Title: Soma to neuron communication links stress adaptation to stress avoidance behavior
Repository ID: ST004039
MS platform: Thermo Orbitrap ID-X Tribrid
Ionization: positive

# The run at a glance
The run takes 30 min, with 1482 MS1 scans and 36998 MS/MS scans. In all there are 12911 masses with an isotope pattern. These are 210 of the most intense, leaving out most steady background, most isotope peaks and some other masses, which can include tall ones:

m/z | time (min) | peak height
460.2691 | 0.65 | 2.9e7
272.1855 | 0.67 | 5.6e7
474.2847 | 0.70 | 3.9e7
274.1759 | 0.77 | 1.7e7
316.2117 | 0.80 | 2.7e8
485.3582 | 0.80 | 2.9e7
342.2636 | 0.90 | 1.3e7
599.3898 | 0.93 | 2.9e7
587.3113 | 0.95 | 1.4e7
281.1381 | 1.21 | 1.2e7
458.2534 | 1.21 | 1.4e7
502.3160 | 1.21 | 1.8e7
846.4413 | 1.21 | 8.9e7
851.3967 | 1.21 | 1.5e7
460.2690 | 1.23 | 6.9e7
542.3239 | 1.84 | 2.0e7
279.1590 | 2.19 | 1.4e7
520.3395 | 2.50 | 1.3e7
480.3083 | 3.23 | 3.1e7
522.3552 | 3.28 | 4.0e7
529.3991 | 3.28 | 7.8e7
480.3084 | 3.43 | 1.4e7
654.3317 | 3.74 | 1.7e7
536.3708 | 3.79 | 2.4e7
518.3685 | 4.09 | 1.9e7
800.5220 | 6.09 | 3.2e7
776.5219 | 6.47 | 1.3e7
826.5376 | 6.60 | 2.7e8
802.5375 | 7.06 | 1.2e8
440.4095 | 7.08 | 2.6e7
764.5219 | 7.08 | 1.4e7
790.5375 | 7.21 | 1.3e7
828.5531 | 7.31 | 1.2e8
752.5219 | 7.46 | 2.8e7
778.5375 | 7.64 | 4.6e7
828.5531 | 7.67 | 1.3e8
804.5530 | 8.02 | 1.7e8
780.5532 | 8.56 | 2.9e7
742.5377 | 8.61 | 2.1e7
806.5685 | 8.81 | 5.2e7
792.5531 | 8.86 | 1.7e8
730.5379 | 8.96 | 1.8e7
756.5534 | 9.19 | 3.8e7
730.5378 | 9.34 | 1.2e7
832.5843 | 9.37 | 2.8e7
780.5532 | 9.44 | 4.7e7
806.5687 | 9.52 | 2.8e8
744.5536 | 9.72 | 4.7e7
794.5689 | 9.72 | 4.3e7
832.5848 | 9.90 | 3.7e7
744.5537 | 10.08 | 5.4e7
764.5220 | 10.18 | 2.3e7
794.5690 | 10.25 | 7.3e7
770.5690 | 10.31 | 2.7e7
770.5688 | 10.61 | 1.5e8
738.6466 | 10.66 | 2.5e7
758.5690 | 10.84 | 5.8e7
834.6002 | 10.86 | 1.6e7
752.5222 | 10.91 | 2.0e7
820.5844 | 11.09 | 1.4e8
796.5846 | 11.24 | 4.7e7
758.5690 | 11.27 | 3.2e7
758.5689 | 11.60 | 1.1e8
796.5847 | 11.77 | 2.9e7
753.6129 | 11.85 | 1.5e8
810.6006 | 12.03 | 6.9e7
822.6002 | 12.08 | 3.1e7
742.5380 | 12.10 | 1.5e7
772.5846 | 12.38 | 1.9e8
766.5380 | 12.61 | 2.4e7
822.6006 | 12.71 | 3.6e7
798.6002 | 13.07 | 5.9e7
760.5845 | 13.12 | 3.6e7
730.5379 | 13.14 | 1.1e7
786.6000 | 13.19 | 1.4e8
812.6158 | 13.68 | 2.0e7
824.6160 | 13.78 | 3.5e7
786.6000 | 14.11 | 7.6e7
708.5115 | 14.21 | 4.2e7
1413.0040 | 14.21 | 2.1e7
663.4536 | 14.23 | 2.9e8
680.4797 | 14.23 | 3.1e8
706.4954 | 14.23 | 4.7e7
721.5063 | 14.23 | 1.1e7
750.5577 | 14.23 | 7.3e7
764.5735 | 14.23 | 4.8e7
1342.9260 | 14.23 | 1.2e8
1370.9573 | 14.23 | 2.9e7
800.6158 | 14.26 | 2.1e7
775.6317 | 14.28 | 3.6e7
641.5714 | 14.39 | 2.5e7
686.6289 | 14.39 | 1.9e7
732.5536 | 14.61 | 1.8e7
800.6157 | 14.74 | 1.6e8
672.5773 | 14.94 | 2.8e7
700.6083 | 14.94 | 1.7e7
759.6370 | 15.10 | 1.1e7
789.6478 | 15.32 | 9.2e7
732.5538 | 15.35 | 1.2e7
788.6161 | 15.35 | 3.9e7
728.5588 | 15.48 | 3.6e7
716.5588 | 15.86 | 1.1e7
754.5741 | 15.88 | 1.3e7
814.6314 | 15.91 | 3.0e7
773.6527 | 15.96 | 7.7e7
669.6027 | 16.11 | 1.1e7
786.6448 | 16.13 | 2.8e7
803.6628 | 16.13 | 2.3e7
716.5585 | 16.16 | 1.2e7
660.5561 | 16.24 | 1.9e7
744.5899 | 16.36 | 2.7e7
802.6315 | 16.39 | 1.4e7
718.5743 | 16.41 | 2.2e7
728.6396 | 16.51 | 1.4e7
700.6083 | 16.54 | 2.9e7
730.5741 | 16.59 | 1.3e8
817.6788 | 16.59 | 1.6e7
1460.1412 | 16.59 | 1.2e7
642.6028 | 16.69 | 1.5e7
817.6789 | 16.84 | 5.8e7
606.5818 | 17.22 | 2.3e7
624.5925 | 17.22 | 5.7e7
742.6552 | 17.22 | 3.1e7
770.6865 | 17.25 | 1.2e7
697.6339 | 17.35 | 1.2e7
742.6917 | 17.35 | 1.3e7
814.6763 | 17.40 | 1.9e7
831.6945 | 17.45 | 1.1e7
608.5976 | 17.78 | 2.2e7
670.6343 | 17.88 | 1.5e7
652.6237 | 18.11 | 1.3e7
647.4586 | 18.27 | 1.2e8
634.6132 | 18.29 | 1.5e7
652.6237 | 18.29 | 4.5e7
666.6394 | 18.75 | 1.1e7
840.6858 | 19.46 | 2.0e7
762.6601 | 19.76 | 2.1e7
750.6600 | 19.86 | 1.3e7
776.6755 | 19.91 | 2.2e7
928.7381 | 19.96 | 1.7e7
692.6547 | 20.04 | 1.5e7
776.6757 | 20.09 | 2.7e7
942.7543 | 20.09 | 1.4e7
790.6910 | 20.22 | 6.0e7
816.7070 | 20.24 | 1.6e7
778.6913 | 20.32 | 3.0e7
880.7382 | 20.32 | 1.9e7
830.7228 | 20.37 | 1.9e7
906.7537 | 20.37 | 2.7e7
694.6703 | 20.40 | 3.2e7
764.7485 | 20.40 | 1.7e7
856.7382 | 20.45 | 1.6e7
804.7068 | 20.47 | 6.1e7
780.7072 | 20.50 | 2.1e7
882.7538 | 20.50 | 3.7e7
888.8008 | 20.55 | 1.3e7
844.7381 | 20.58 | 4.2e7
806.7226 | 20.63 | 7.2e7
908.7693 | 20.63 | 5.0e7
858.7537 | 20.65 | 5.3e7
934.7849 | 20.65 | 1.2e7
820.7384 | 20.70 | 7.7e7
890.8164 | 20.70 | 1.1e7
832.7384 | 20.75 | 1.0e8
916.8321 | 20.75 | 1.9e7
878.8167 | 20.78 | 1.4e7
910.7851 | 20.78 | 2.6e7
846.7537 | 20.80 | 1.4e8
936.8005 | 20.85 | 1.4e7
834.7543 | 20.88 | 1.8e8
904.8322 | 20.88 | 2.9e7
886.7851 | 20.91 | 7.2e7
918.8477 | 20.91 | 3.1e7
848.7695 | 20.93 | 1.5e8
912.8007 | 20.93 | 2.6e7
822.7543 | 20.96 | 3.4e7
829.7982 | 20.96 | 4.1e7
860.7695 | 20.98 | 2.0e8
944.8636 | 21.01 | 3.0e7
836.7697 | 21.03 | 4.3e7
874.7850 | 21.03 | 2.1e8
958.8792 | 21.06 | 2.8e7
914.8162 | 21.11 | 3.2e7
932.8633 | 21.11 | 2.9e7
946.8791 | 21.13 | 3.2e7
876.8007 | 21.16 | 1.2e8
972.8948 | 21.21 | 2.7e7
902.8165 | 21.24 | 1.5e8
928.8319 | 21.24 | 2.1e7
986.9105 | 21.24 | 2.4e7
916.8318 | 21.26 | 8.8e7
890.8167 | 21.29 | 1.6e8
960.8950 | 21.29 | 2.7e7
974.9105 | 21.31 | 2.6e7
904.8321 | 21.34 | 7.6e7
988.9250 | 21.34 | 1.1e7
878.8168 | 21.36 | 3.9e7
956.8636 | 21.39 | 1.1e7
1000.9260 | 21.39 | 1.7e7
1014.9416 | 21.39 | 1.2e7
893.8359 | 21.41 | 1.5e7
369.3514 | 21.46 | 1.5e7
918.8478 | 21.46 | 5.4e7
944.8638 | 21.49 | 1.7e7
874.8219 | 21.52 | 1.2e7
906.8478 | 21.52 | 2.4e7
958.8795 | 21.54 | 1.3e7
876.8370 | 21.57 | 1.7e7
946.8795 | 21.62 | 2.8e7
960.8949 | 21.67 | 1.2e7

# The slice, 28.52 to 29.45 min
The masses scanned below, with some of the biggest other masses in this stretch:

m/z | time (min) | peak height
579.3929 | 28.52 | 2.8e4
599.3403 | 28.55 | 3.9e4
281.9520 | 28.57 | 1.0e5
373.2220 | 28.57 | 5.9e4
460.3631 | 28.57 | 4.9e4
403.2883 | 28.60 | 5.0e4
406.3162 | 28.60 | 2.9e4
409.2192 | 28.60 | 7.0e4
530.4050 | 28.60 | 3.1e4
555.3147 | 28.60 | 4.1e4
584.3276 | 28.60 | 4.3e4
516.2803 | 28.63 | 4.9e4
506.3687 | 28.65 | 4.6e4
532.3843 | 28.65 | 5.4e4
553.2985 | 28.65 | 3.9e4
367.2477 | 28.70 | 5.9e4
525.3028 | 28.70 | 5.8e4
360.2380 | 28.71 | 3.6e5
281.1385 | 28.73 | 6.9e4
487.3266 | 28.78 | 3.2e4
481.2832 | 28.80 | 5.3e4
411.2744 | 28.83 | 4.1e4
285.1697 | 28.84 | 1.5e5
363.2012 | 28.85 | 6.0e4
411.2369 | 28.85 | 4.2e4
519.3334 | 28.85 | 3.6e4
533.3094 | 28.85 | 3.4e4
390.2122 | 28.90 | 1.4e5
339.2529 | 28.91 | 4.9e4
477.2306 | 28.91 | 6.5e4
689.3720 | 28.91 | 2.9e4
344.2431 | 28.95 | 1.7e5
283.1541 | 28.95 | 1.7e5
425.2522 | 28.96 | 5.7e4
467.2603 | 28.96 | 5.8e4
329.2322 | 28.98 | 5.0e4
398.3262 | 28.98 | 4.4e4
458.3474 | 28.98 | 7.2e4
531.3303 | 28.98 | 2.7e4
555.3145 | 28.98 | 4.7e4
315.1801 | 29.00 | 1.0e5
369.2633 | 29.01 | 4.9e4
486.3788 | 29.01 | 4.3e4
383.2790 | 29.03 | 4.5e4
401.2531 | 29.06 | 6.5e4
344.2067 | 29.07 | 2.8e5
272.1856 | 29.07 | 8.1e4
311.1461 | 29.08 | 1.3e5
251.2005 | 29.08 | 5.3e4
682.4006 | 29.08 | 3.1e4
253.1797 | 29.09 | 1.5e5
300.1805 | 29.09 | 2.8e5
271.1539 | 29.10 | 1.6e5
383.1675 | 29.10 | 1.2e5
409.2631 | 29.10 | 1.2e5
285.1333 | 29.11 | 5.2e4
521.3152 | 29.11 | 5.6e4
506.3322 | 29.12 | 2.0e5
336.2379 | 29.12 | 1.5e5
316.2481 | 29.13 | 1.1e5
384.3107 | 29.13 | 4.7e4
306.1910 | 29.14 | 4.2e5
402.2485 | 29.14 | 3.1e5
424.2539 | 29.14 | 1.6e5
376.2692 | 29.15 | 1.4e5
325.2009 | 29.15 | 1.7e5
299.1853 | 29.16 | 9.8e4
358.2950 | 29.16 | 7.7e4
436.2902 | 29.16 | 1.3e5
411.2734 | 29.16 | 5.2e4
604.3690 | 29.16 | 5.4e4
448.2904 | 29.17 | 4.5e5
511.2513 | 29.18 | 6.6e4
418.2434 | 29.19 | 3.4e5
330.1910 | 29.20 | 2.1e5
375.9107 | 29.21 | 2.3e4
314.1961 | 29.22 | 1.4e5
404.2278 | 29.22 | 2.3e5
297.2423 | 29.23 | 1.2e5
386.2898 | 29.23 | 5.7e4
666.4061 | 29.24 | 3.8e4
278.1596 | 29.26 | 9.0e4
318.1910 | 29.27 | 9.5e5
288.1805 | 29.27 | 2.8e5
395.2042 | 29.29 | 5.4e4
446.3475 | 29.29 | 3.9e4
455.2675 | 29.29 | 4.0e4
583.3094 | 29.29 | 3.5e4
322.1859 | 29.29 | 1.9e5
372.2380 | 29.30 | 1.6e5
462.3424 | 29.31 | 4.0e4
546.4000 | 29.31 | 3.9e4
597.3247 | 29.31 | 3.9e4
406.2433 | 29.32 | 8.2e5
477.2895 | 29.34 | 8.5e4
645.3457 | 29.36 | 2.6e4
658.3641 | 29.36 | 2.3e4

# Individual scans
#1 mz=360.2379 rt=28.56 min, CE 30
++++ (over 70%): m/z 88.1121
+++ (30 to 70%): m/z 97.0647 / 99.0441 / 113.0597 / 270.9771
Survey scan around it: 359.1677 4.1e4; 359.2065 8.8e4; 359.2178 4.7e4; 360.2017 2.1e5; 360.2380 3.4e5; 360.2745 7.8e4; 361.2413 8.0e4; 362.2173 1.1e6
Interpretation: The ion is C18H34NO6+.
Annotated peaks:
88.1121 C5H14N+
97.0647 C6H9O+
99.0441 C5H7O2+
113.0597 C6H9O2+

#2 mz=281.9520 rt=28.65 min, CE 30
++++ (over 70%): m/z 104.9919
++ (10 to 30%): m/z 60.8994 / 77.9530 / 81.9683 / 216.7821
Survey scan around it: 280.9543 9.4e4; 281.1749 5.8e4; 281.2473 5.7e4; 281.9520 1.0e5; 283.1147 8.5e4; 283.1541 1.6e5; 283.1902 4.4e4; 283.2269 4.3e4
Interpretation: Reads as inorganic or metal-containing ion. The spectrum may be mixed.

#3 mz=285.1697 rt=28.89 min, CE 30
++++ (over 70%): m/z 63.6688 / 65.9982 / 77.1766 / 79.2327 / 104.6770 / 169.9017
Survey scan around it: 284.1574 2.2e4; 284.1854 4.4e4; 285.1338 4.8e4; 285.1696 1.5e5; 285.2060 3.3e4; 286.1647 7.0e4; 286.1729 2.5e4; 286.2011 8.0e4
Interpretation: Tentative composition C15H25O5+. A better scan would help confirm this. Much of the strong signal is not assigned to this ion.

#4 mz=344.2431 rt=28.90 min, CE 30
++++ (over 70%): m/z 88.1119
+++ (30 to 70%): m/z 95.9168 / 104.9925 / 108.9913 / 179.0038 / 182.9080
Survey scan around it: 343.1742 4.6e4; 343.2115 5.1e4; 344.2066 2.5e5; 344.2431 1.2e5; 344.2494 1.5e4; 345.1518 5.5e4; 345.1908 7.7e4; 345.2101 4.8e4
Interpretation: Tentative composition C18H34NO5+. A better scan would help confirm this. Much of the strong signal is not assigned to this ion. The spectrum may be mixed.

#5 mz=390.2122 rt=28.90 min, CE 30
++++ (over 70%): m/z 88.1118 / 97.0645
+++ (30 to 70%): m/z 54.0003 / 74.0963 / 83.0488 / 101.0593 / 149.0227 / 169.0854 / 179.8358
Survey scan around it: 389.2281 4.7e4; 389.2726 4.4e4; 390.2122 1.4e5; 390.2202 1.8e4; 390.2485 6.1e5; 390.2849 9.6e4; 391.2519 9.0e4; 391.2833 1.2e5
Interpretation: Tentative composition C18H32NO8+. A better scan would help confirm this. The spectrum may be mixed.
Annotated peaks:
83.0488 C5H7O+
97.0645 C6H9O+
101.0593 C5H9O2+
149.0227 C8H5O3+
169.0854 C9H13O3+

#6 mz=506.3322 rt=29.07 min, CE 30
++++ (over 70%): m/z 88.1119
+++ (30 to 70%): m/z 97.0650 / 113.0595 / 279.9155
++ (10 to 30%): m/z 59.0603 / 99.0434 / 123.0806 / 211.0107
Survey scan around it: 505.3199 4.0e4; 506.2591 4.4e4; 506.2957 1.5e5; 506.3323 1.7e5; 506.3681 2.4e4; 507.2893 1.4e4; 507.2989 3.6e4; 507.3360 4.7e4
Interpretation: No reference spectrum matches. Candidate ion formulas, none certain: C25H48NO9+, score 0.90. Under C25H48NO9+: peaks explained: 123.0806 C8H11O+, 113.0595 C6H9O2+, 99.0434 C5H7O2+, 97.0650 C6H9O+. The spectrum may be mixed.

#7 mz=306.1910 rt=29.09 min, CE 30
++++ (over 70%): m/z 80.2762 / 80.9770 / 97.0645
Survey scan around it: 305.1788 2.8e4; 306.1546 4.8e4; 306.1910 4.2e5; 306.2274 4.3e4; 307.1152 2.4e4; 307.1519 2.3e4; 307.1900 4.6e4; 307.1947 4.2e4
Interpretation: Tentative composition C14H28NO6+. A better scan would help confirm this. Much of the strong signal is not assigned to this ion.

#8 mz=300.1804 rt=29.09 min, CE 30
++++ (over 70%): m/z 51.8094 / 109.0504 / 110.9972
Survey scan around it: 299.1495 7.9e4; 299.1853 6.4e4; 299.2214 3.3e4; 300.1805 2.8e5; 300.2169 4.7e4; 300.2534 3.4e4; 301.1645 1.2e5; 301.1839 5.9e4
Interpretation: Tentative composition C15H26NO5+. A better scan would help confirm this. Much of the strong signal is not assigned to this ion.

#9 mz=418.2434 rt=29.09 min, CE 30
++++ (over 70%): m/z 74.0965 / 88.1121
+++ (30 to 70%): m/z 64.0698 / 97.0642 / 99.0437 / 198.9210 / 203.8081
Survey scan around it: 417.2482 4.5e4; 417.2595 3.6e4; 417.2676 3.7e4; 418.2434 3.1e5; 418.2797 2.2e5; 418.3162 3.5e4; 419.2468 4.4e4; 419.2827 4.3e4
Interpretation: Tentative composition C20H36NO8+. This ion alone may not settle the call.
Annotated peaks:
74.0965 C4H12N+
88.1121 C5H14N+
97.0642 C6H9O+
99.0437 C5H7O2+

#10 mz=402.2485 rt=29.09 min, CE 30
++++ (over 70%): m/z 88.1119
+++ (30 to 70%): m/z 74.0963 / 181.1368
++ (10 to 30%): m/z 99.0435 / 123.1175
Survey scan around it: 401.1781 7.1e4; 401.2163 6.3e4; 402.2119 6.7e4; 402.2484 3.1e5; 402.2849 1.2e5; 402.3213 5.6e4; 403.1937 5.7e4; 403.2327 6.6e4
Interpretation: Tentative composition C20H36NO7+. A better scan would help confirm this.
Annotated peaks:
74.0963 C4H12N+
88.1119 C5H14N+
99.0435 C5H7O2+
123.1175 C9H15+

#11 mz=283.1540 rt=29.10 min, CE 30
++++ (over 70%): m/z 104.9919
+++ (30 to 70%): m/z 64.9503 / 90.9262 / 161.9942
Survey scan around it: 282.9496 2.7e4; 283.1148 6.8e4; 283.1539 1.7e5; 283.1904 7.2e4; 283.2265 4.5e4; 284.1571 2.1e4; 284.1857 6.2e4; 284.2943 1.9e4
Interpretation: The ion is C15H23O5+. Possibly formed in the source. Much of the strong signal is not assigned to this ion. The spectrum may be mixed.

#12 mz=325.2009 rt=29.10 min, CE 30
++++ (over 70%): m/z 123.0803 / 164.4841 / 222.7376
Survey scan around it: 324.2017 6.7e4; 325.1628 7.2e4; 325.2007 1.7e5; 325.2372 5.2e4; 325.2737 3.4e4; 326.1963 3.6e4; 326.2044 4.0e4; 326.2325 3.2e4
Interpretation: The ion is C18H29O5+. A better scan would help confirm this. Much of the strong signal is not assigned to this ion. The spectrum may be mixed.

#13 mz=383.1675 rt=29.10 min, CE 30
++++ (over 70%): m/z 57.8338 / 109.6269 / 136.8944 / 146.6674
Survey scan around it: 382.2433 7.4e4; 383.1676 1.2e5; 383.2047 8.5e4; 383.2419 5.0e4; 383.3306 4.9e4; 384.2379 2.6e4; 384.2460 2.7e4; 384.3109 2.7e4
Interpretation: The ion is C17H28NaO8+. This ion alone may not settle the call. Much of the strong signal is not assigned to this ion. The spectrum may be mixed.

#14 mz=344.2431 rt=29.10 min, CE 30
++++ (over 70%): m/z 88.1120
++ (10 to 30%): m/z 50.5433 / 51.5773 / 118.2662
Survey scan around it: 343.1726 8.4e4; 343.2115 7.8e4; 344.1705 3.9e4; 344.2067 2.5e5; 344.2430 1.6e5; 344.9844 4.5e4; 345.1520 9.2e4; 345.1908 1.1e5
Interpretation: Tentative composition C18H34NO5+. A better scan would help confirm this. The spectrum may be mixed.
Annotated peaks:
88.1120 C5H14N+

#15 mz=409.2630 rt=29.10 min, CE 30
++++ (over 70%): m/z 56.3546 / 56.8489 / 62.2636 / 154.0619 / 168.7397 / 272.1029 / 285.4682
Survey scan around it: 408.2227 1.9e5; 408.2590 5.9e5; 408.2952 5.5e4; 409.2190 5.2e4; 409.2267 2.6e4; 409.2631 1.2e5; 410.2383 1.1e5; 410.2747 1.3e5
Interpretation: Tentative composition C19H38NO8+. What was isolated is the M+1 isotope of that ion.

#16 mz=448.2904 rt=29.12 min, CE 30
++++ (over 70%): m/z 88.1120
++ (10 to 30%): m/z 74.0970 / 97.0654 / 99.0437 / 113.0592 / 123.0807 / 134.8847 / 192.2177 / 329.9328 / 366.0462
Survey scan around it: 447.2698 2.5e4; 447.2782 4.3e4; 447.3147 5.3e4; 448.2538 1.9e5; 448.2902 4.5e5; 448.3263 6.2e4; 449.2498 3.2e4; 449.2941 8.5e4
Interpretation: Tentative composition C22H42NO8+.
Annotated peaks:
74.0970 C4H12N+
88.1120 C5H14N+
97.0654 C6H9O+
99.0437 C5H7O2+
113.0592 C6H9O2+
123.0807 C8H11O+

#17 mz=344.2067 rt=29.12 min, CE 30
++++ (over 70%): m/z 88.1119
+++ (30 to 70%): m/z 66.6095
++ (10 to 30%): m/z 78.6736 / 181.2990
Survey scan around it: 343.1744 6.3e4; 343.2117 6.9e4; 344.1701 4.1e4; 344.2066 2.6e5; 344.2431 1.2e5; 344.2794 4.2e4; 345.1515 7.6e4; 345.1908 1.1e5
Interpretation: Tentative composition C17H30NO6+. A better scan would help confirm this. The spectrum may be mixed.
Annotated peaks:
88.1119 C5H14N+

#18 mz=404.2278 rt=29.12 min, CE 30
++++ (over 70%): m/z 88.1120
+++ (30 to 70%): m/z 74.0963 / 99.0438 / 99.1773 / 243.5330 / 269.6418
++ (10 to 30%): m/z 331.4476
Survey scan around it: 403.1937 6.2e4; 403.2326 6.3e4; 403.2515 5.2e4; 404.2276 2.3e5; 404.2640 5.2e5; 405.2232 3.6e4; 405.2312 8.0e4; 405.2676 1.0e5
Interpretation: Tentative composition C19H34NO8+. A better scan would help confirm this. The spectrum may be mixed.
Annotated peaks:
74.0963 C4H12N+
88.1120 C5H14N+
99.0438 C5H7O2+

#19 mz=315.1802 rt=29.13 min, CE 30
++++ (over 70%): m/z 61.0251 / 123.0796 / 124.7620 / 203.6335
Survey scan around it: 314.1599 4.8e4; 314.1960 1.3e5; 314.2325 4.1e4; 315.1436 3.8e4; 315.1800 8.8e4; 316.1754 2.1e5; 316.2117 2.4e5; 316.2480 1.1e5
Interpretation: Tentative composition C16H27O6+. This ion alone may not settle the call. Much of the strong signal is not assigned to this ion. The spectrum may be mixed.

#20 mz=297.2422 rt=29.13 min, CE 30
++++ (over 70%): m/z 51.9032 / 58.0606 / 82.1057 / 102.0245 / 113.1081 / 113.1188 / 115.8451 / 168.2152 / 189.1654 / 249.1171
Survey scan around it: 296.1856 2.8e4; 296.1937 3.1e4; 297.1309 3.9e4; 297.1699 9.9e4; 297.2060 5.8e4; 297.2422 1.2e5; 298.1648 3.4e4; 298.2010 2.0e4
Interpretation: The ion is C18H33O3+. A better scan would help confirm this. Much of the strong signal is not assigned to this ion. The spectrum may be mixed.

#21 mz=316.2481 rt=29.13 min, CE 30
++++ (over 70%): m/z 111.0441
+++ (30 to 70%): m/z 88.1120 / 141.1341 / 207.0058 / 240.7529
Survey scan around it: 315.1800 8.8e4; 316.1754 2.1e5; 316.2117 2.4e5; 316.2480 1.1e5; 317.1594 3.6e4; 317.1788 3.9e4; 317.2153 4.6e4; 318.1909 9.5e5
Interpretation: Tentative composition C17H34NO4+. The spectrum may be mixed.
Annotated peaks:
88.1120 C5H14N+
111.0441 C6H7O2+

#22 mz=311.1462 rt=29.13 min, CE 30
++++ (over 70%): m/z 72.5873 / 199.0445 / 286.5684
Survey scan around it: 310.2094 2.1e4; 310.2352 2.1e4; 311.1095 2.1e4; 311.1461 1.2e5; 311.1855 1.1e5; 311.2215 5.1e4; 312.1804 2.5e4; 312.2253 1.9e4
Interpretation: Tentative composition C14H24NaO6+. This ion alone may not settle the call. Much of the strong signal is not assigned to this ion. The spectrum may be mixed.

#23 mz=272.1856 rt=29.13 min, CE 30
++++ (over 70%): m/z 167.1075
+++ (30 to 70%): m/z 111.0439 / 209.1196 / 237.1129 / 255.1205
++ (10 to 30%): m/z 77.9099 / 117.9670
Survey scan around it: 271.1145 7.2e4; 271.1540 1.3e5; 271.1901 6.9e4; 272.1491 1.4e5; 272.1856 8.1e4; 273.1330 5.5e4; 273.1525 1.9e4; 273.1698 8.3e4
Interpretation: Tentative composition C14H26NO4+. A better scan would help confirm this. Much of the strong signal is not assigned to this ion. The spectrum may be mixed.

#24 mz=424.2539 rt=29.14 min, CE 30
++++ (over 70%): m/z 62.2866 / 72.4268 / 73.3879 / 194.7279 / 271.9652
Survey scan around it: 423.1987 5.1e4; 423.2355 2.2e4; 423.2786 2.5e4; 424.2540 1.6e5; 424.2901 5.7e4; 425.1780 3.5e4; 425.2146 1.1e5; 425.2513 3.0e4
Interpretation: Tentative composition C19H38NO9+. This ion alone may not settle the call. Much of the strong signal is not assigned to this ion.

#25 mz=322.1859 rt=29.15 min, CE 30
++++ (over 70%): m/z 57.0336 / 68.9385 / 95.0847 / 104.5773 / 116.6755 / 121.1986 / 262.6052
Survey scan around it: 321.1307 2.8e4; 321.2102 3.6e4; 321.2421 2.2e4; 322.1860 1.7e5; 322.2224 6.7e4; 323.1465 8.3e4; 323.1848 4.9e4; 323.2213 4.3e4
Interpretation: The ion is C14H28NO7+. A better scan would help confirm this. Much of the strong signal is not assigned to this ion.

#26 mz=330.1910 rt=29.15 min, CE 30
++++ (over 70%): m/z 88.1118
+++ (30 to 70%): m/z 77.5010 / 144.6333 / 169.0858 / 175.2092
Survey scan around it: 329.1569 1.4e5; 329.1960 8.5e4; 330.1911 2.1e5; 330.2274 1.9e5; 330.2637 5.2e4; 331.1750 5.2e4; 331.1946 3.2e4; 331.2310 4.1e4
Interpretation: The ion is C16H28NO6+. Much of the strong signal is not assigned to this ion. The spectrum may be mixed.

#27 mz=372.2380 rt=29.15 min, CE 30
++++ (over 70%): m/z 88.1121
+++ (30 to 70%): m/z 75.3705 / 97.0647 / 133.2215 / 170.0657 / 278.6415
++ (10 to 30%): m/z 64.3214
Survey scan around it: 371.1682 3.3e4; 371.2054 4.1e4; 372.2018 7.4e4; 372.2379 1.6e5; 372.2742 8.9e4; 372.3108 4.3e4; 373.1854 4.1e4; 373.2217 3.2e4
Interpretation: Tentative composition C19H34NO6+. The spectrum may be mixed.
Annotated peaks:
88.1121 C5H14N+
97.0647 C6H9O+
170.0657 C4H12NO6+

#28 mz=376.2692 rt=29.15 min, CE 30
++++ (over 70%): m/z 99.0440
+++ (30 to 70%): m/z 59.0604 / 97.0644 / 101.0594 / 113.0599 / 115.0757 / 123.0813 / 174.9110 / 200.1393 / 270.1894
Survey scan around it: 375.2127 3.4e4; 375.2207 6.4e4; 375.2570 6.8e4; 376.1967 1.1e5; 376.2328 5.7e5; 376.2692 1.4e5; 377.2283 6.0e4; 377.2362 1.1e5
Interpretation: The ion is C19H38NO6+. A better scan would help confirm this. The spectrum may be mixed.
Annotated peaks:
97.0644 C6H9O+
99.0440 C5H7O2+
101.0594 C5H9O2+
113.0599 C6H9O2+
115.0757 C6H11O2+

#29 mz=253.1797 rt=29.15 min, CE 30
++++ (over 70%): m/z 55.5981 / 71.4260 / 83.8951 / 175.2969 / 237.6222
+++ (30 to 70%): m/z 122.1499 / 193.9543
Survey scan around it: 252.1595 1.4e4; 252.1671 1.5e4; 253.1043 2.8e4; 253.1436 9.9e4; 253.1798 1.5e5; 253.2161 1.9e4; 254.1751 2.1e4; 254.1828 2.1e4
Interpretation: Tentative composition C15H25O3+. A better scan would help confirm this. Much of the strong signal is not assigned to this ion.

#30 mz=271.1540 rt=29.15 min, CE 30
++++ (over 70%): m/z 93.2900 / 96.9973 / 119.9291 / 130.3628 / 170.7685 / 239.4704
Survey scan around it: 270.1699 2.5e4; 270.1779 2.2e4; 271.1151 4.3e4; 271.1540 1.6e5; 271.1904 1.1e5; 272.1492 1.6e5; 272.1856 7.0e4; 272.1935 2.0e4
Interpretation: Tentative composition C14H23O5+. This ion alone may not settle the call. Much of the strong signal is not assigned to this ion. The spectrum may be mixed.

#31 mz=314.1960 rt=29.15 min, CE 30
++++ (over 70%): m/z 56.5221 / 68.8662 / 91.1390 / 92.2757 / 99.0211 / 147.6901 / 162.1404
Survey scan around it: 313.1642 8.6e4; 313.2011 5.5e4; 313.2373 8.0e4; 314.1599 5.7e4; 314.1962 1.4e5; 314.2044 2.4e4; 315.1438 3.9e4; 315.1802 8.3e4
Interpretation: Tentative composition C16H28NO5+. A better scan would help confirm this. Much of the strong signal is not assigned to this ion. The spectrum may be mixed.

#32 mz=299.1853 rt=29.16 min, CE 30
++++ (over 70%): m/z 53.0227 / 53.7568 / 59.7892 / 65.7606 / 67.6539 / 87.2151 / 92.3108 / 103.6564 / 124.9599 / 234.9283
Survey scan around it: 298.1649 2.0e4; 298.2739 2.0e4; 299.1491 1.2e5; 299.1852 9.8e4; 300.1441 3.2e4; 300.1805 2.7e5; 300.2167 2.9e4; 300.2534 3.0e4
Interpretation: Tentative composition C16H27O5+. This ion alone may not settle the call. Much of the strong signal is not assigned to this ion. The spectrum may be mixed.

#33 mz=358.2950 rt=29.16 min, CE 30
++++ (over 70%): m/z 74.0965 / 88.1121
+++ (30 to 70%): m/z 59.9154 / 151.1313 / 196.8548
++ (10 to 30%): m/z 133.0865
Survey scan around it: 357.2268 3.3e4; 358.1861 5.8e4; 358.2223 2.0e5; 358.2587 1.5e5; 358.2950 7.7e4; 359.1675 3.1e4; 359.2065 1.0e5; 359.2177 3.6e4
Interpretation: Tentative composition C20H40NO4+. The spectrum may be mixed.
Annotated peaks:
74.0965 C4H12N+
88.1121 C5H14N+

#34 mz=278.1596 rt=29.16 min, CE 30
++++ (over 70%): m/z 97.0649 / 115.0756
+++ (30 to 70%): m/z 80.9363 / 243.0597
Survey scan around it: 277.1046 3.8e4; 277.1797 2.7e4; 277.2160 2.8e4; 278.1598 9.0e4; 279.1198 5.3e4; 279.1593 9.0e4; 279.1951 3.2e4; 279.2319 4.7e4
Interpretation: Tentative composition C12H24NO6+.
Annotated peaks:
97.0649 C6H9O+ loss of C6H15NO5
115.0756 C6H11O2+ loss of C6H13NO4

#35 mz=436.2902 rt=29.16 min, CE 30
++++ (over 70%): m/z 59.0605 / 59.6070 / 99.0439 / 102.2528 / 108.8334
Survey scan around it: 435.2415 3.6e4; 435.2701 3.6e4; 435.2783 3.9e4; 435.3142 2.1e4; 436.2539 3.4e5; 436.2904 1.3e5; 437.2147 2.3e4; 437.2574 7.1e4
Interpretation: Tentative composition C21H42NO8+. This ion alone may not settle the call. Much of the strong signal is not assigned to this ion. The spectrum may be mixed.

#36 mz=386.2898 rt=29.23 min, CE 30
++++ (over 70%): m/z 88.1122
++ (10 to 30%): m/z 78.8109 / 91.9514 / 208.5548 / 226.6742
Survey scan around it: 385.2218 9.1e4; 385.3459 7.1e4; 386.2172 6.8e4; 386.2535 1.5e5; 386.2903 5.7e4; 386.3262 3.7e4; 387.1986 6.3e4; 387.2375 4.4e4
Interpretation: The ion is C21H40NO5+. A better scan would help confirm this. Much of the strong signal is not assigned to this ion. The spectrum may be mixed.

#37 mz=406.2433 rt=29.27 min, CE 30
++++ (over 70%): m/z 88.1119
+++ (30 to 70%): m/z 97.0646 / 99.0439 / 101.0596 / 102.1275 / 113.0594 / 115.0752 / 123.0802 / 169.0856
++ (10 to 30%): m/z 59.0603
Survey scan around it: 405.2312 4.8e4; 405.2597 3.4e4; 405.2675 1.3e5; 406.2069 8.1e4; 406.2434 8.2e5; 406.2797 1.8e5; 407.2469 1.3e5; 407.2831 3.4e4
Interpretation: Tentative composition C19H36NO8+.
Annotated peaks:
97.0646 C6H9O+
99.0439 C5H7O2+
101.0596 C5H9O2+
113.0594 C6H9O2+
115.0752 C6H11O2+
123.0802 C8H11O+
169.0856 C9H13O3+

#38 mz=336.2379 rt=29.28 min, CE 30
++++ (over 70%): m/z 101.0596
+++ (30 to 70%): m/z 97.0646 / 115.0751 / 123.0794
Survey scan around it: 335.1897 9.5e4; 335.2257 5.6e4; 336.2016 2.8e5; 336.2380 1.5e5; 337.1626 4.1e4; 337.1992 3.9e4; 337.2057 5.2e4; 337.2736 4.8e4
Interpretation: The ion is C16H34NO6+.
Annotated peaks:
97.0646 C6H9O+
101.0596 C5H9O2+
115.0751 C6H11O2+
123.0794 C8H11O+

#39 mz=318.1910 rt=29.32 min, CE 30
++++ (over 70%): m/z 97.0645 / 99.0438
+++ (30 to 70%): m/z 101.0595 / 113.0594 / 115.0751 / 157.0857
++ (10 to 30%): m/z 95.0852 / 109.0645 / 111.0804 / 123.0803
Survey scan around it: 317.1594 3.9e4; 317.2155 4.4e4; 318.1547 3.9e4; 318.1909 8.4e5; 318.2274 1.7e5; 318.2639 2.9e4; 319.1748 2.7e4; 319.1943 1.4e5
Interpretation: The ion is C15H28NO6+.
Annotated peaks:
95.0852 C7H11+
97.0645 C6H9O+
99.0438 C5H7O2+
101.0595 C5H9O2+
109.0645 C7H9O+
111.0804 C7H11O+
113.0594 C6H9O2+
115.0751 C6H11O2+
123.0803 C8H11O+ loss of C7H17NO5
157.0857 C8H13O3+ loss of C7H15NO3

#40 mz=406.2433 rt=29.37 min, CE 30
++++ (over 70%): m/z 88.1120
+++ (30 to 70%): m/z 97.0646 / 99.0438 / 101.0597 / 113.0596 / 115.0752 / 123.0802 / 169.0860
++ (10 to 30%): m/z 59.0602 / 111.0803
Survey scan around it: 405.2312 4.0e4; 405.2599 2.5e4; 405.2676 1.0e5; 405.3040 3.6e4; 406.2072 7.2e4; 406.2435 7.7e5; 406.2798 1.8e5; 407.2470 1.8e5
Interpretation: Tentative composition C19H36NO8+.
Annotated peaks:
97.0646 C6H9O+
99.0438 C5H7O2+
101.0597 C5H9O2+
111.0803 C7H11O+
113.0596 C6H9O2+
115.0752 C6H11O2+
123.0802 C8H11O+
169.0860 C9H13O3+

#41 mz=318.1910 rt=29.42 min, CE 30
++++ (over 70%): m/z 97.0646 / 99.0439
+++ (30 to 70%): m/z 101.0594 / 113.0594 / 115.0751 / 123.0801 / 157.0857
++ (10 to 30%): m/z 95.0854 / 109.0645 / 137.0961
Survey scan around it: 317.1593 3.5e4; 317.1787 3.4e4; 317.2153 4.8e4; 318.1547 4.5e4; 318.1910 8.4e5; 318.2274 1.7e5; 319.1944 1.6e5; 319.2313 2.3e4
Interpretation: The ion is C15H28NO6+.
Annotated peaks:
95.0854 C7H11+
97.0646 C6H9O+
99.0439 C5H7O2+
101.0594 C5H9O2+
109.0645 C7H9O+
113.0594 C6H9O2+
115.0751 C6H11O2+
123.0801 C8H11O+ loss of C7H17NO5
137.0961 C9H13O+ loss of C6H15NO5
157.0857 C8H13O3+ loss of C7H15NO3

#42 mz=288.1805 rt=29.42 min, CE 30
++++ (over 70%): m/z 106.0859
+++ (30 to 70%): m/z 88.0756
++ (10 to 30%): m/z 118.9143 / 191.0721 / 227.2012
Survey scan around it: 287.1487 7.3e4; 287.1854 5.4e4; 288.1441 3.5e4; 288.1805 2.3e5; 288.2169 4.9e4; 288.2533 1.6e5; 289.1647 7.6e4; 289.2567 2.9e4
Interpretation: The ion is C14H26NO5+.
Annotated peaks:
88.0756 C4H10NO+
106.0859 C4H12NO2+ loss of C10H14O3

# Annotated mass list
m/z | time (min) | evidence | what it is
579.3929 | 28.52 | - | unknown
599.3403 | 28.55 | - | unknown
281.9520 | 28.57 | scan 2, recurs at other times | probably an inorganic or metal-containing ion (perhaps background, or a peak's tail)
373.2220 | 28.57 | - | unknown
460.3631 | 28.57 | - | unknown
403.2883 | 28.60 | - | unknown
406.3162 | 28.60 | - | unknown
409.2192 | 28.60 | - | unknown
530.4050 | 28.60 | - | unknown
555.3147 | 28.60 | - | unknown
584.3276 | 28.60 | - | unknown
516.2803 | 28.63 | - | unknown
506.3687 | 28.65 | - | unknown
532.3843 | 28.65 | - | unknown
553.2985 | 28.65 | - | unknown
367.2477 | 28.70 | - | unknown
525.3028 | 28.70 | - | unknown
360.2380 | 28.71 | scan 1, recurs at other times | C18H34NO6+ (perhaps background, or a peak's tail)
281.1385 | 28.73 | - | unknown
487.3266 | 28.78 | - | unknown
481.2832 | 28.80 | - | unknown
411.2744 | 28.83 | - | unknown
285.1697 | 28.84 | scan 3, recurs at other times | tentatively C15H25O5+ (the spectrum may be mixed) (perhaps background, or a peak's tail)
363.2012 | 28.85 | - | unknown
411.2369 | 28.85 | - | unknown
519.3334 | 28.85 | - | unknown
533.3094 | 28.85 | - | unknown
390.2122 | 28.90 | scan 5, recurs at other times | tentatively C18H32NO8+ (the spectrum may be mixed) (perhaps background, or a peak's tail)
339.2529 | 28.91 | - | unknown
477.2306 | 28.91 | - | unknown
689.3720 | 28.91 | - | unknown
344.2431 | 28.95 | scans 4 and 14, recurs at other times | tentatively C18H34NO5+ (the spectrum may be mixed) (perhaps background, or a peak's tail)
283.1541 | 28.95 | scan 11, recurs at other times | probably C15H23O5+ (the spectrum may be mixed) (perhaps background, or a peak's tail)
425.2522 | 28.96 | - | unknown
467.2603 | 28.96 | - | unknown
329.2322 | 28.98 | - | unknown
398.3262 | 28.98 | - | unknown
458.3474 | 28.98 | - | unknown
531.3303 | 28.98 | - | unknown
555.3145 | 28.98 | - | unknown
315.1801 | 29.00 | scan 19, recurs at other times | tentatively C16H27O6+ (the spectrum may be mixed) (perhaps background, or a peak's tail)
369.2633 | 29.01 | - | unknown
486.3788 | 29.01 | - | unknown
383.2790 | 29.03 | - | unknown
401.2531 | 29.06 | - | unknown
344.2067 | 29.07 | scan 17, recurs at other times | tentatively C17H30NO6+ (the spectrum may be mixed) (perhaps background, or a peak's tail)
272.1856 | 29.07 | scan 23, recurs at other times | tentatively C14H26NO4+ (the spectrum may be mixed) (perhaps background, or a peak's tail)
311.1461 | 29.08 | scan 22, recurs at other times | tentatively C14H24NaO6+ (the spectrum may be mixed) (perhaps background, or a peak's tail)
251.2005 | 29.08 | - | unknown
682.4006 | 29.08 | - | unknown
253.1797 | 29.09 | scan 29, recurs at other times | tentatively C15H25O3+ (the spectrum may be mixed) (perhaps background, or a peak's tail)
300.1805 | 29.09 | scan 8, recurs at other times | tentatively C15H26NO5+ (the spectrum may be mixed) (perhaps background, or a peak's tail)
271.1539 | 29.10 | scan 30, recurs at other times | tentatively C14H23O5+ (the spectrum may be mixed) (perhaps background, or a peak's tail)
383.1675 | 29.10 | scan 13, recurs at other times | probably C17H28NaO8+ (the spectrum may be mixed) (perhaps background, or a peak's tail)
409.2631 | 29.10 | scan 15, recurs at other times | perhaps an isotope peak of C19H38NO8+ (perhaps background, or a peak's tail)
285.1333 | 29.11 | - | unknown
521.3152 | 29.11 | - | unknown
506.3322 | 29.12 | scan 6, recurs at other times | unknown (perhaps background, or a peak's tail)
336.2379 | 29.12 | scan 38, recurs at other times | C16H34NO6+ (perhaps background, or a peak's tail)
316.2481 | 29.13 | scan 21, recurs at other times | tentatively C17H34NO4+ (the spectrum may be mixed) (perhaps background, or a peak's tail)
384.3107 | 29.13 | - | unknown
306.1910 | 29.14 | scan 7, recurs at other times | tentatively C14H28NO6+ (the spectrum may be mixed) (perhaps background, or a peak's tail)
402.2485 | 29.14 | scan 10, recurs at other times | tentatively C20H36NO7+ (perhaps background, or a peak's tail)
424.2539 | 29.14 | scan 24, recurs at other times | tentatively C19H38NO9+ (the spectrum may be mixed) (perhaps background, or a peak's tail)
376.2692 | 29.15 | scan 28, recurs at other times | probably C19H38NO6+ (the spectrum may be mixed) (perhaps background, or a peak's tail)
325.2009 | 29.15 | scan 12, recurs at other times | probably C18H29O5+ (the spectrum may be mixed) (perhaps background, or a peak's tail)
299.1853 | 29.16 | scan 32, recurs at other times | tentatively C16H27O5+ (the spectrum may be mixed) (perhaps background, or a peak's tail)
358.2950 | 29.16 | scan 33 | tentatively C20H40NO4+ (the spectrum may be mixed)
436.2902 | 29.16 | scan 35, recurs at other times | tentatively C21H42NO8+ (the spectrum may be mixed) (perhaps background, or a peak's tail)
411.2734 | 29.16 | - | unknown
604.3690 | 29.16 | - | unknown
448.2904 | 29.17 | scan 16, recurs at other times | tentatively C22H42NO8+ (perhaps background, or a peak's tail)
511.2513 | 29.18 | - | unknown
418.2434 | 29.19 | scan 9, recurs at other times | tentatively C20H36NO8+ (perhaps background, or a peak's tail)
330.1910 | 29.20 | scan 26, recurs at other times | probably C16H28NO6+ (the spectrum may be mixed) (perhaps background, or a peak's tail)
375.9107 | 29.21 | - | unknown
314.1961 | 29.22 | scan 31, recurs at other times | tentatively C16H28NO5+ (the spectrum may be mixed) (perhaps background, or a peak's tail)
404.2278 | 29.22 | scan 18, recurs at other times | tentatively C19H34NO8+ (the spectrum may be mixed) (perhaps background, or a peak's tail)
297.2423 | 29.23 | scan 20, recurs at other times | probably C18H33O3+ (the spectrum may be mixed) (perhaps background, or a peak's tail)
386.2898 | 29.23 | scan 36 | probably C21H40NO5+ (the spectrum may be mixed)
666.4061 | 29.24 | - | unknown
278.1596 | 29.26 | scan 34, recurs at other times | tentatively C12H24NO6+ (perhaps background, or a peak's tail)
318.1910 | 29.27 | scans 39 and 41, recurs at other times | C15H28NO6+ (perhaps background, or a peak's tail)
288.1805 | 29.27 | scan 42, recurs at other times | C14H26NO5+ (perhaps background, or a peak's tail)
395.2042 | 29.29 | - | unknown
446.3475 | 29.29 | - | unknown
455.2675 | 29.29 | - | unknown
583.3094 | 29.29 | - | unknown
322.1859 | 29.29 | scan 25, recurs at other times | probably C14H28NO7+ (the spectrum may be mixed) (perhaps background, or a peak's tail)
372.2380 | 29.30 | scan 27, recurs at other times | tentatively C19H34NO6+ (the spectrum may be mixed) (perhaps background, or a peak's tail)
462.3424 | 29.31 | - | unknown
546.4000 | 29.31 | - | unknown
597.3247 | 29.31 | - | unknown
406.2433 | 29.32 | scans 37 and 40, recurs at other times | tentatively C19H36NO8+ (perhaps background, or a peak's tail)
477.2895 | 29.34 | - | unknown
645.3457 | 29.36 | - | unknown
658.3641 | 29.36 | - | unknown